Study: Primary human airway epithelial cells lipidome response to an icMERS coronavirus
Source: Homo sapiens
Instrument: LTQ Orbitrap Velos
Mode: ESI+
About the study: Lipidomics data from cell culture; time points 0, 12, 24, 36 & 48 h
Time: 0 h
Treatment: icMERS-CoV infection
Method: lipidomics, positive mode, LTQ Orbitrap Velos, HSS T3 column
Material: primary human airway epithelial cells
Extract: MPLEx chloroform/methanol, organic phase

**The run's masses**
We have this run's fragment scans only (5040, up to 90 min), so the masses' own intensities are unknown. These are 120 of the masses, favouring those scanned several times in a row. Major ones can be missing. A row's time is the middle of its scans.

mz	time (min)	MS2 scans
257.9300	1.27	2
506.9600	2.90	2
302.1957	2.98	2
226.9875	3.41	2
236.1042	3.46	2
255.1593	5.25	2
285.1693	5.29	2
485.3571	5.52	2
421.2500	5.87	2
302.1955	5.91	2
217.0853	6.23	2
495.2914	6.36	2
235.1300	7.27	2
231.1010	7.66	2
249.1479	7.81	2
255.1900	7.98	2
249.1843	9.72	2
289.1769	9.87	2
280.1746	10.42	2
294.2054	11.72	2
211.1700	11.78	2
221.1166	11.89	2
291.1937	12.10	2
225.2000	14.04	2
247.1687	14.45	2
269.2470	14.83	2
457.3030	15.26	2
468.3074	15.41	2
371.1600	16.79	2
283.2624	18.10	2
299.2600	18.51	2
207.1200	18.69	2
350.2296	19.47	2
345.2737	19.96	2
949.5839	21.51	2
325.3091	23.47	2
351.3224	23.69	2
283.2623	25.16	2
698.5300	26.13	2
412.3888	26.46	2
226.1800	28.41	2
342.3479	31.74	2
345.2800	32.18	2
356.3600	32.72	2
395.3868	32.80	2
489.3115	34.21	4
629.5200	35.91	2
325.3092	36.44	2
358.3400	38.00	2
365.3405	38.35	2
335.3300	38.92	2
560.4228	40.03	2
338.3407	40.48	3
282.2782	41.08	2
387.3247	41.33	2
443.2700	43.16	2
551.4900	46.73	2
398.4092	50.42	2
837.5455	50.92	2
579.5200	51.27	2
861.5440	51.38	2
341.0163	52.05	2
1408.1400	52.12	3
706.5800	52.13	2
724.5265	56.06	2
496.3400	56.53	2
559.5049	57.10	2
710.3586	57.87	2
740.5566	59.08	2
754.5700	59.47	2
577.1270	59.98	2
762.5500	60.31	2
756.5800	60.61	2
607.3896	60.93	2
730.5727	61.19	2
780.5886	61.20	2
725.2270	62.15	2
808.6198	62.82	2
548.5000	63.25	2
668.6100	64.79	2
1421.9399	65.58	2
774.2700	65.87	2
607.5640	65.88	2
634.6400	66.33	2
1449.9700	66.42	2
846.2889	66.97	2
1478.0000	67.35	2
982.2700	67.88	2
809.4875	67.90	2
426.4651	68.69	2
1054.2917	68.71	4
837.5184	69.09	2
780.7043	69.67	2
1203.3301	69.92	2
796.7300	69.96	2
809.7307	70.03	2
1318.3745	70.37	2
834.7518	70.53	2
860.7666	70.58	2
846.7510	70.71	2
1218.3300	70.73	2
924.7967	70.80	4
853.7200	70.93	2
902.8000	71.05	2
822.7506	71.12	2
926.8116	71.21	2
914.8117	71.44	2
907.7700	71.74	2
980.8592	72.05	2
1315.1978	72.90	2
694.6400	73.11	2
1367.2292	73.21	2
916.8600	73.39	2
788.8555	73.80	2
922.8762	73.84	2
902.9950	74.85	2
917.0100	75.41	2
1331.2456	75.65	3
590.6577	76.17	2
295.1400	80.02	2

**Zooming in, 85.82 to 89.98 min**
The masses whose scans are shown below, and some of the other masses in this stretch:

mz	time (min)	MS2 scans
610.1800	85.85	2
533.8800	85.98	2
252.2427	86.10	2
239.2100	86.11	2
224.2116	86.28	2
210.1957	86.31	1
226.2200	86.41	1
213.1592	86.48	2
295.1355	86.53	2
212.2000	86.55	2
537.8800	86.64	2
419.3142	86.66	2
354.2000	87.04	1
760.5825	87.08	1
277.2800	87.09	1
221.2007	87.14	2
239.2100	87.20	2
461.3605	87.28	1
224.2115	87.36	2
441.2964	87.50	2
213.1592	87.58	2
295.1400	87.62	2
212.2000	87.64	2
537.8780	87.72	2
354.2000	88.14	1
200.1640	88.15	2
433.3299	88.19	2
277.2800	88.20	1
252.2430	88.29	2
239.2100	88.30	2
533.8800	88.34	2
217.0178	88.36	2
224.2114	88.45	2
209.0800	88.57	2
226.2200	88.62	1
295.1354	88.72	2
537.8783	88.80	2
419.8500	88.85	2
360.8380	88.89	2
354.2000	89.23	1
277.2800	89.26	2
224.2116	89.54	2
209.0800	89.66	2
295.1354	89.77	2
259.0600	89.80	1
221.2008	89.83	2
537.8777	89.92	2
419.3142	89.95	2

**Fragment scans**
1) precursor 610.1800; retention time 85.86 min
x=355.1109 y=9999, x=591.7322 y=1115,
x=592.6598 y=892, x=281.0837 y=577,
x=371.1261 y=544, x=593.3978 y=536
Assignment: Likely siloxane background ion. A better scan would help confirm this. Estimated probability 0.93.

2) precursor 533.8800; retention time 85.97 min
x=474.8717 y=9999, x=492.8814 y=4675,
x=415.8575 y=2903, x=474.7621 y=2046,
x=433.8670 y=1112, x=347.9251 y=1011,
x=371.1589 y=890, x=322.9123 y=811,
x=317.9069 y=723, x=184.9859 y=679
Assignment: Likely inorganic or metal-containing ion. Estimated probability 0.80.

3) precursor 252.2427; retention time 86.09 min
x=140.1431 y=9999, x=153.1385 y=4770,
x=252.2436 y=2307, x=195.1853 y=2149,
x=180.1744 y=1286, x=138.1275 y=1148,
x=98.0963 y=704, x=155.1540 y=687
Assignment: Ion C15H30N3+, likely [M+H]+ of C15H29N3; structure open. Estimated probability 0.98.
Assigned peaks: 252.2436 C15H30N3+ (precursor) | 195.1853 C12H23N2+ (C3H7N lost) | 180.1744 C12H22N+ (C3H8N2 lost) | 155.1540 C9H19N2+ (C6H11N lost) | 153.1385 C9H17N2+ (C6H13N lost) | 140.1431 C9H18N+ (C6H12N2 lost) | 138.1275 C9H16N+ (C6H14N2 lost) | 98.0963 C6H12N+ (C9H18N2 lost)

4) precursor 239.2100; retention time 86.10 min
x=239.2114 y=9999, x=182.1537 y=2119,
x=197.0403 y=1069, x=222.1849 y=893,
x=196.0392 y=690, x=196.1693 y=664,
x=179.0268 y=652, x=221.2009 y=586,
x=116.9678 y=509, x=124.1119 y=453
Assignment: Composition C14H27N2O+; not identified further. Estimated probability 0.95.
Assigned peaks: 239.2114 C14H27N2O+ (precursor) | 222.1849 C14H24NO+ (NH3 lost) | 221.2009 C14H25N2+ (H2O lost) | 196.1693 C12H22NO+ (C2H5N lost) | 182.1537 C11H20NO+ (C3H7N lost) | 124.1119 C8H14N+ (C6H13NO lost)

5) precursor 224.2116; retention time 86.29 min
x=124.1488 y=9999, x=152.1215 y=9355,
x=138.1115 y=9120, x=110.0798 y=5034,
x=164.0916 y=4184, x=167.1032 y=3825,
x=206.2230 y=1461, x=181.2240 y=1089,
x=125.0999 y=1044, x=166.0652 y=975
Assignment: Composition C13H26N3+; not identified further. A better scan would help confirm this. Some main peaks are unassigned, so the spectrum may be mixed.

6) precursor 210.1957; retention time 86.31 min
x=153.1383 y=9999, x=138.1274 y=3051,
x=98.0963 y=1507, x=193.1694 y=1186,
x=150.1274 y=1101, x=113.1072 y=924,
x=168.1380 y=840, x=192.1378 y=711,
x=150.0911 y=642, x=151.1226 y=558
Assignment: Ion C12H24N3+, likely [M+H]+ of C12H23N3; structure open. Estimated probability 0.85.
Assigned peaks: 193.1694 C12H21N2+ (NH3 lost) | 153.1383 C9H17N2+ (C3H7N lost) | 151.1226 C9H15N2+ (C3H9N lost) | 150.1274 C10H16N+ (C2H8N2 lost) | 138.1274 C9H16N+ (C3H8N2 lost) | 113.1072 C6H13N2+ (C6H11N lost) | 98.0963 C6H12N+ (C6H12N2 lost)

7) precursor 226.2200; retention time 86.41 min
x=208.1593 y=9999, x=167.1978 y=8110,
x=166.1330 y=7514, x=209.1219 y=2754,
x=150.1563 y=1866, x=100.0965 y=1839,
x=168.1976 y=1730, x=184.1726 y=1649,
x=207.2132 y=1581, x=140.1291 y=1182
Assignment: Mass differences fit C3H6 to 184.1726.

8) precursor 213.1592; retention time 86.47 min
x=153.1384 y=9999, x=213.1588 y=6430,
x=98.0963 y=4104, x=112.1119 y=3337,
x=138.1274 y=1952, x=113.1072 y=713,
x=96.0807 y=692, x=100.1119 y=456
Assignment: Composition C11H21N2O2+; not identified further. Estimated probability 0.99.
Assigned peaks: 213.1588 C11H21N2O2+ (precursor) | 153.1384 C9H17N2+ (C2H4O2 lost) | 138.1274 C9H16N+ (C2H5NO2 lost) | 113.1072 C6H13N2+ (C5H8O2 lost) | 112.1119 C7H14N+ (C4H7NO2 lost) | 100.1119 C6H14N+ (C5H7NO2 lost) | 98.0963 C6H12N+ (C5H9NO2 lost) | 96.0807 C6H10N+ (C5H11NO2 lost)

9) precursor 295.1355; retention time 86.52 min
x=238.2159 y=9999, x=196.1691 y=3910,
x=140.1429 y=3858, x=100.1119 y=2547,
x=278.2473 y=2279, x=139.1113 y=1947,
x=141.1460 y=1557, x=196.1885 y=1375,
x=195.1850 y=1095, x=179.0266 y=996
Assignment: Small ions: 100.1119 C6H14N+.

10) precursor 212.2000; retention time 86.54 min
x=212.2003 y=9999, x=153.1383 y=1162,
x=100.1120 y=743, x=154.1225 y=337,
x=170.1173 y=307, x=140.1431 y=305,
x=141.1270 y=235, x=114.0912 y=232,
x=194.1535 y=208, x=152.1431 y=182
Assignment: Tentative composition C13H26NO+. Estimated probability 0.56.
Assigned peaks: 212.2003 C13H26NO+ (precursor) | 154.1225 C9H16NO+ (C4H10 lost) | 152.1431 C10H18N+ (C3H8O lost) | 141.1270 C9H17O+ (C4H9N lost) | 140.1431 C9H18N+ (C4H8O lost) | 114.0912 C6H12NO+ (C7H14 lost) | 100.1120 C6H14N+ (C7H12O lost)

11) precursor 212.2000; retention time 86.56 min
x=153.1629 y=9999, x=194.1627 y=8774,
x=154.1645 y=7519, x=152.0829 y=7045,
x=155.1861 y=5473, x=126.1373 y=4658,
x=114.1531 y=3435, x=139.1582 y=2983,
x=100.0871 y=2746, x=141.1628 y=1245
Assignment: Tentative composition C13H26NO+. Some main peaks are unassigned, so the spectrum may be mixed.

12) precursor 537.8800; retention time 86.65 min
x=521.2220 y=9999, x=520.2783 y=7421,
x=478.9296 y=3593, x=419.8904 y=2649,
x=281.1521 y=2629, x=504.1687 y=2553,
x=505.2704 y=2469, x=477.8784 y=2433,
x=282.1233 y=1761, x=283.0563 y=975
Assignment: Likely inorganic or metal-containing ion. A better scan would help confirm this. Estimated probability 0.77.

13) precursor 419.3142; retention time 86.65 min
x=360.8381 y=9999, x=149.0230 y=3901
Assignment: Ion C26H43O4+, likely [M+H]+ of C26H42O4; structure open. Some main peaks are unassigned, so the spectrum may be mixed.

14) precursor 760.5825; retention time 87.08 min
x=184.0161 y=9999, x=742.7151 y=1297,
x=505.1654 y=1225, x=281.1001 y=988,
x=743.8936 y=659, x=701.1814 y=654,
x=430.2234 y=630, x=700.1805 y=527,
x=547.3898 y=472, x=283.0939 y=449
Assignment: Composition C42H83NO8P+; not identified further. Estimated probability 0.99.
Assigned peaks: 283.0939 C10H20O7P+ | 184.0161 C7H7NO3P+

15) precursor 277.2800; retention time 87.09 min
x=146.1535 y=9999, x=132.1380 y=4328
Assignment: Unassigned.

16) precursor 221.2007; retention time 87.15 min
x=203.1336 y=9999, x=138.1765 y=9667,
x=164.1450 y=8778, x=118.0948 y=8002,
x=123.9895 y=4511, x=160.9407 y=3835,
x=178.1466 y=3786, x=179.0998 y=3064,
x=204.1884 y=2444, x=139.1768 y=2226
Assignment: Tentative composition C14H25N2+. This ion alone may not settle the call. Some main peaks are unassigned, so the spectrum may be mixed.

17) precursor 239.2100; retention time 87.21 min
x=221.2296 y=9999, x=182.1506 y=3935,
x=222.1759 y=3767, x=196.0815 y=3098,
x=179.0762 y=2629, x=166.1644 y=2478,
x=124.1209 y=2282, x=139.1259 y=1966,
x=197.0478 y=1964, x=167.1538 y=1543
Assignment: Composition C14H27N2O+; not identified further. A better scan would help confirm this. Some main peaks are unassigned, so the spectrum may be mixed.

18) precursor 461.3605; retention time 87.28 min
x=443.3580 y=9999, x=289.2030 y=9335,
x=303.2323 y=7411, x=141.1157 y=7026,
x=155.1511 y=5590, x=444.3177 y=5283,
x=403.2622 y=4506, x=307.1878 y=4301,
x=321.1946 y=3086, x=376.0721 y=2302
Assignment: Tentative composition C29H49O4+. Some main peaks are unassigned, so the spectrum may be mixed.

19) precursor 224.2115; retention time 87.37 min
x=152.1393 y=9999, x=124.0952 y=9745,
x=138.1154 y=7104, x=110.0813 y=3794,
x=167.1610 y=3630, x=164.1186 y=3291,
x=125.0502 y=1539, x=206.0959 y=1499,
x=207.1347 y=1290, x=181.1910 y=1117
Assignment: Composition C13H26N3+; not identified further. A better scan would help confirm this. Some main peaks are unassigned, so the spectrum may be mixed.

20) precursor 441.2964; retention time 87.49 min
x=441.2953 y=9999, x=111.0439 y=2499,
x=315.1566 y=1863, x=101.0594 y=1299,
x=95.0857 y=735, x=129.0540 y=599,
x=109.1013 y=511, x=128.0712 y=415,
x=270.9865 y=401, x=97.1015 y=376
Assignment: [M+Na]+ of C26H42O4; a weak lead is Diisononyl phthalate, CC(C)CCCCCCOC(=O)c1ccccc1C(=O)OCCCCCCC(C)C or something close to it. Estimated probability 0.64.
Ranked candidates for C26H42O4 [M+Na]+: Diisononyl phthalate, CC(C)CCCCCCOC(=O)c1ccccc1C(=O)OCCCCCCC(C)C 31% | not listed 69%
Assigned peaks: 441.2953 C26H42NaO4+ (precursor) | 315.1566 C17H24NaO4+ (C9H18 lost) | 129.0540 C6H9O3+ | 111.0439 C6H7O2+ | 109.1013 C8H13+ | 101.0594 C5H9O2+ | 97.1015 C7H13+ | 95.0857 C7H11+

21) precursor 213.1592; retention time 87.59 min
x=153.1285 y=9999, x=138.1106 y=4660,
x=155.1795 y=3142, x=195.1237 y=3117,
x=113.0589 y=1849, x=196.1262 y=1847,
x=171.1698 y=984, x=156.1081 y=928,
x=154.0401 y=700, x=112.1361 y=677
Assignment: Composition C11H21N2O2+; not identified further. A better scan would help confirm this.

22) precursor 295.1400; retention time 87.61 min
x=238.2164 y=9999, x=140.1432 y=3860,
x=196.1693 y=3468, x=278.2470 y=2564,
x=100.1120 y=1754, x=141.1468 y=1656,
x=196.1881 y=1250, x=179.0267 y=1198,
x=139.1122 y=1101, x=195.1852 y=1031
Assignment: Small ions: 140.1432 C9H18N+, 100.1120 C6H14N+.

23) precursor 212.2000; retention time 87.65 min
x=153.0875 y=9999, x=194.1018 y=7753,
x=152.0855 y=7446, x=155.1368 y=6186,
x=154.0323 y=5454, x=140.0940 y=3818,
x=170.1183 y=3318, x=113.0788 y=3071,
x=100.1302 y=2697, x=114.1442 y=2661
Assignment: Tentative composition C13H26NO+. Some main peaks are unassigned, so the spectrum may be mixed.

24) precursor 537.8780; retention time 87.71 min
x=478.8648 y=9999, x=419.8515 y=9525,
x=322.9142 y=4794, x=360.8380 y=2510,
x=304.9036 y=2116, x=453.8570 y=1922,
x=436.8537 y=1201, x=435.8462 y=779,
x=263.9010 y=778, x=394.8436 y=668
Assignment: Likely inorganic or metal-containing ion. Estimated probability 0.80.

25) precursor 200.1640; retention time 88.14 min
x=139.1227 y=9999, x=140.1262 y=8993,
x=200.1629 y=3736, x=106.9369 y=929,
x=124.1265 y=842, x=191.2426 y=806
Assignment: Tentative composition C11H22NO2+.

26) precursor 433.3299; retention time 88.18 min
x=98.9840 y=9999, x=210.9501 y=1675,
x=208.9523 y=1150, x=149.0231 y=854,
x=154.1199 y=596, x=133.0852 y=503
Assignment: Tentative composition C27H45O4+. A better scan would help confirm this. Some main peaks are unassigned, so the spectrum may be mixed.

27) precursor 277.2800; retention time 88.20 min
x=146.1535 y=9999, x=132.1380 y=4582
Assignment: No confident match or formula.

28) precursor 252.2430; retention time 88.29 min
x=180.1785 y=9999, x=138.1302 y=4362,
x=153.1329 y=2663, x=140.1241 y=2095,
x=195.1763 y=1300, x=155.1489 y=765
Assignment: Composition C15H30N3+; not identified further. A better scan would help confirm this. Some main peaks are unassigned, so the spectrum may be mixed.

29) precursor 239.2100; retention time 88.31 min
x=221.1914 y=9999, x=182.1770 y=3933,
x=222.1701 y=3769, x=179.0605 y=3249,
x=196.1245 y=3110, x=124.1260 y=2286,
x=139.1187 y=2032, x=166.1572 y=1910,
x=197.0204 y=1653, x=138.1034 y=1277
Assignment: Composition C14H27N2O+; not identified further. A better scan would help confirm this. Some main peaks are unassigned, so the spectrum may be mixed.

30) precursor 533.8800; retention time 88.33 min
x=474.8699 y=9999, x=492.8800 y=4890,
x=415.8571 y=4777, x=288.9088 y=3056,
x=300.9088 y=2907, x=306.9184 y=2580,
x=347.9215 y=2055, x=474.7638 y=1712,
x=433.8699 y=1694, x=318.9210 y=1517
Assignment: Likely inorganic or metal-containing ion. Estimated probability 0.80.

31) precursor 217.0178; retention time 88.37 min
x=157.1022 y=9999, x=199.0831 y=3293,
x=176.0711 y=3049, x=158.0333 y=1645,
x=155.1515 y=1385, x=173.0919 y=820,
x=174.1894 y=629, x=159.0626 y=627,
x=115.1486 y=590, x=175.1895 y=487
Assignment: No confident match or formula.

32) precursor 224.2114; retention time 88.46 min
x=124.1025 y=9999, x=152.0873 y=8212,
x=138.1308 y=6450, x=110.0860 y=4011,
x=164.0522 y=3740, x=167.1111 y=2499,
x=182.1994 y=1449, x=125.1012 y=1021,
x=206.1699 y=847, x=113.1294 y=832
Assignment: Composition C13H26N3+; not identified further. A better scan would help confirm this. Some main peaks are unassigned, so the spectrum may be mixed.

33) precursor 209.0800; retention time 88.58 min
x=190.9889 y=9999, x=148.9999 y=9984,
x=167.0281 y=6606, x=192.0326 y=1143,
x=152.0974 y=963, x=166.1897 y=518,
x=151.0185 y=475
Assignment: Tentative composition C11H13O4+. A better scan would help confirm this. Some main peaks are unassigned, so the spectrum may be mixed.

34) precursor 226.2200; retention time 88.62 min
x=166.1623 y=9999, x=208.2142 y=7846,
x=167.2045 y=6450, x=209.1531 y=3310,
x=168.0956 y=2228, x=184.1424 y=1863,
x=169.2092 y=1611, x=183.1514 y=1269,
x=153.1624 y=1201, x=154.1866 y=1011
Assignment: Not annotated.

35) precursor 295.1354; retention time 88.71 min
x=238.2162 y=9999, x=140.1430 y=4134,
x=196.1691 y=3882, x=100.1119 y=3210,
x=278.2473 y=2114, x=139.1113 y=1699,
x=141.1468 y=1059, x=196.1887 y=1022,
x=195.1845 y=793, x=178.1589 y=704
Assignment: Small ions: 139.1113 C9H15O+.

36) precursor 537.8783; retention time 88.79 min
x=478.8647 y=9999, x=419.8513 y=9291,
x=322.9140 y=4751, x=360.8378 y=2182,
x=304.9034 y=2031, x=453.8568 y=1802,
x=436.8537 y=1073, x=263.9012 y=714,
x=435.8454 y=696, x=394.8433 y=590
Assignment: Likely inorganic or metal-containing ion. Estimated probability 0.80.

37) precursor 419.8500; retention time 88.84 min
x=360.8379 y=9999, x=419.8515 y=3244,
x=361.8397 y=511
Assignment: Likely inorganic or metal-containing ion. Estimated probability 0.80.

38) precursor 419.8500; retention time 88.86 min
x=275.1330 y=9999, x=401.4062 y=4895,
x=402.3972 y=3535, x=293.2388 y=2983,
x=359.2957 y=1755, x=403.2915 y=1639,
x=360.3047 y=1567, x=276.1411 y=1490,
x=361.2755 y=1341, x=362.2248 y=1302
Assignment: Likely inorganic or metal-containing ion. A better scan would help confirm this. Estimated probability 0.78.

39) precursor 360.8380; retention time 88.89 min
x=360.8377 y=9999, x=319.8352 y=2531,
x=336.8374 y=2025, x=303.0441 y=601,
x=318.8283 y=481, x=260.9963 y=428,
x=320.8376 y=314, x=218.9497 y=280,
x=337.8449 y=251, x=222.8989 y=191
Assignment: Likely inorganic or metal-containing ion. Estimated probability 0.80.

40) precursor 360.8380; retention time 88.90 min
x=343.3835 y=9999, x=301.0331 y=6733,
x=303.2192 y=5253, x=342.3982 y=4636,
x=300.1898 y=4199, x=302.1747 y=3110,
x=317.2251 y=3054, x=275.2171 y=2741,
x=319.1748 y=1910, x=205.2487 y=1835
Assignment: Likely inorganic or metal-containing ion. A better scan would help confirm this. Estimated probability 0.78.

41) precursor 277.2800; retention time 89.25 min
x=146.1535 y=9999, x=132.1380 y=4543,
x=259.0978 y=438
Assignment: No confident match or formula.

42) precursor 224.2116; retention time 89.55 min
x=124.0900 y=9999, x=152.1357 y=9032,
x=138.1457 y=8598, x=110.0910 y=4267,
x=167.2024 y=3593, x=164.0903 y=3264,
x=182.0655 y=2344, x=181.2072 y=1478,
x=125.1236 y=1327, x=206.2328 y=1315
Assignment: Composition C13H26N3+; not identified further. A better scan would help confirm this. Some main peaks are unassigned, so the spectrum may be mixed.

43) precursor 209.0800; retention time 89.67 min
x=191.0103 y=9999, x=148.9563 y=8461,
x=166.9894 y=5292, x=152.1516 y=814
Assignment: Tentative composition C11H13O4+. A better scan would help confirm this. Some main peaks are unassigned, so the spectrum may be mixed.

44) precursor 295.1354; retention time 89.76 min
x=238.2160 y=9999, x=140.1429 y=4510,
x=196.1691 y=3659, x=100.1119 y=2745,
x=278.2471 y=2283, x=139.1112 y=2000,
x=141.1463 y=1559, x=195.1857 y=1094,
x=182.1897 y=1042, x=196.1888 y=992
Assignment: No confident match or formula.

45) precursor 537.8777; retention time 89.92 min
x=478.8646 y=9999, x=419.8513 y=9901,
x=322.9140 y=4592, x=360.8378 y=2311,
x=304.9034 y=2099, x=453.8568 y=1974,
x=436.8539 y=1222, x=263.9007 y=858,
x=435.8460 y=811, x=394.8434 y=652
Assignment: Likely inorganic or metal-containing ion. Estimated probability 0.80.

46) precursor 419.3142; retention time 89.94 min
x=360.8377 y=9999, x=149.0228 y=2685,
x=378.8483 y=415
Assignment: Ion C26H43O4+, likely [M+H]+ of C26H42O4; structure open. Some main peaks are unassigned, so the spectrum may be mixed.

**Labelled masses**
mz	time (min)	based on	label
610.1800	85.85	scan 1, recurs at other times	probably a siloxane background ion (perhaps background, or a peak's tail)
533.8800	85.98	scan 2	probably an inorganic or metal-containing ion
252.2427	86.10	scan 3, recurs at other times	probably C15H29N3 [M+H]+ (perhaps background, or a peak's tail)
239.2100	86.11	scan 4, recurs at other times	C14H27N2O+ (perhaps background, or a peak's tail)
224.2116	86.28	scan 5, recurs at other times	probably C13H26N3+ (the spectrum may be mixed) (perhaps background, or a peak's tail)
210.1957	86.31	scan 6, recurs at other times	probably C12H23N3 [M+H]+ (perhaps background, or a peak's tail)
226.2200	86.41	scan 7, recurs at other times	not assigned (perhaps background, or a peak's tail)
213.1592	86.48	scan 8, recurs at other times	C11H21N2O2+ (perhaps background, or a peak's tail)
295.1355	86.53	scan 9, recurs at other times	not assigned (perhaps background, or a peak's tail)
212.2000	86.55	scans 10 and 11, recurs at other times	tentatively C13H26NO+ (perhaps background, or a peak's tail)
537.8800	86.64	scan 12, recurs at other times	probably an inorganic or metal-containing ion (perhaps background, or a peak's tail)
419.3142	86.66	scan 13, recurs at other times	probably C26H42O4 [M+H]+ (the spectrum may be mixed) (perhaps background, or a peak's tail)
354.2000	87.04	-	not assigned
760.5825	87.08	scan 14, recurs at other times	C42H83NO8P+ (perhaps background, or a peak's tail)
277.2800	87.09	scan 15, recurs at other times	not assigned (perhaps background, or a peak's tail)
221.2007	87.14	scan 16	tentatively C14H25N2+ (the spectrum may be mixed)
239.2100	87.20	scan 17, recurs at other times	probably C14H27N2O+ (the spectrum may be mixed) (perhaps background, or a peak's tail)
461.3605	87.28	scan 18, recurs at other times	tentatively C29H49O4+ (the spectrum may be mixed) (perhaps background, or a peak's tail)
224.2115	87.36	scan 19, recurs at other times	probably C13H26N3+ (the spectrum may be mixed) (perhaps background, or a peak's tail)
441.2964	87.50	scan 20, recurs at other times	tentatively Diisononyl phthalate or an isomer, C26H42O4 [M+Na]+, usually a lab contaminant (perhaps background, or a peak's tail)
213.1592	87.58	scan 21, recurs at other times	probably C11H21N2O2+ (perhaps background, or a peak's tail)
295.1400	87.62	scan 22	not assigned
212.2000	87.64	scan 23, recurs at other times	tentatively C13H26NO+ (the spectrum may be mixed) (perhaps background, or a peak's tail)
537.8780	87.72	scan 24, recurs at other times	probably an inorganic or metal-containing ion (perhaps background, or a peak's tail)
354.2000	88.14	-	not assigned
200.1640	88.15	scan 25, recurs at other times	tentatively C11H22NO2+ (perhaps background, or a peak's tail)
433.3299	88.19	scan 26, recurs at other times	tentatively C27H45O4+ (the spectrum may be mixed) (perhaps background, or a peak's tail)
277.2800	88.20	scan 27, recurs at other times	not assigned (perhaps background, or a peak's tail)
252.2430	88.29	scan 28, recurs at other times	probably C15H30N3+ (the spectrum may be mixed) (perhaps background, or a peak's tail)
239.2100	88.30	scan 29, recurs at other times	probably C14H27N2O+ (the spectrum may be mixed) (perhaps background, or a peak's tail)
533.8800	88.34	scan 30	probably an inorganic or metal-containing ion
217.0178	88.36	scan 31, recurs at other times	not assigned (perhaps background, or a peak's tail)
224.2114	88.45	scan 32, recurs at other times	probably C13H26N3+ (the spectrum may be mixed) (perhaps background, or a peak's tail)
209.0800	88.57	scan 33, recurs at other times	tentatively C11H13O4+ (the spectrum may be mixed) (perhaps background, or a peak's tail)
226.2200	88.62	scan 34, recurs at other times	not assigned (perhaps background, or a peak's tail)
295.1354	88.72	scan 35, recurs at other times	not assigned (perhaps background, or a peak's tail)
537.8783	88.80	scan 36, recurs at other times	probably an inorganic or metal-containing ion (perhaps background, or a peak's tail)
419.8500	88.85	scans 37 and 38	probably an inorganic or metal-containing ion
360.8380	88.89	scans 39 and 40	probably an inorganic or metal-containing ion
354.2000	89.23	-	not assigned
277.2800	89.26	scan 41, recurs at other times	not assigned (perhaps background, or a peak's tail)
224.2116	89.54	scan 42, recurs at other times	probably C13H26N3+ (the spectrum may be mixed) (perhaps background, or a peak's tail)
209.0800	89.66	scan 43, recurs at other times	tentatively C11H13O4+ (the spectrum may be mixed) (perhaps background, or a peak's tail)
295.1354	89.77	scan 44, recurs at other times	not assigned (perhaps background, or a peak's tail)
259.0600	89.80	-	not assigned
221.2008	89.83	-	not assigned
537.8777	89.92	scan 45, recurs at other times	probably an inorganic or metal-containing ion (perhaps background, or a peak's tail)
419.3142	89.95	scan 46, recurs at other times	probably C26H42O4 [M+H]+ (the spectrum may be mixed) (perhaps background, or a peak's tail)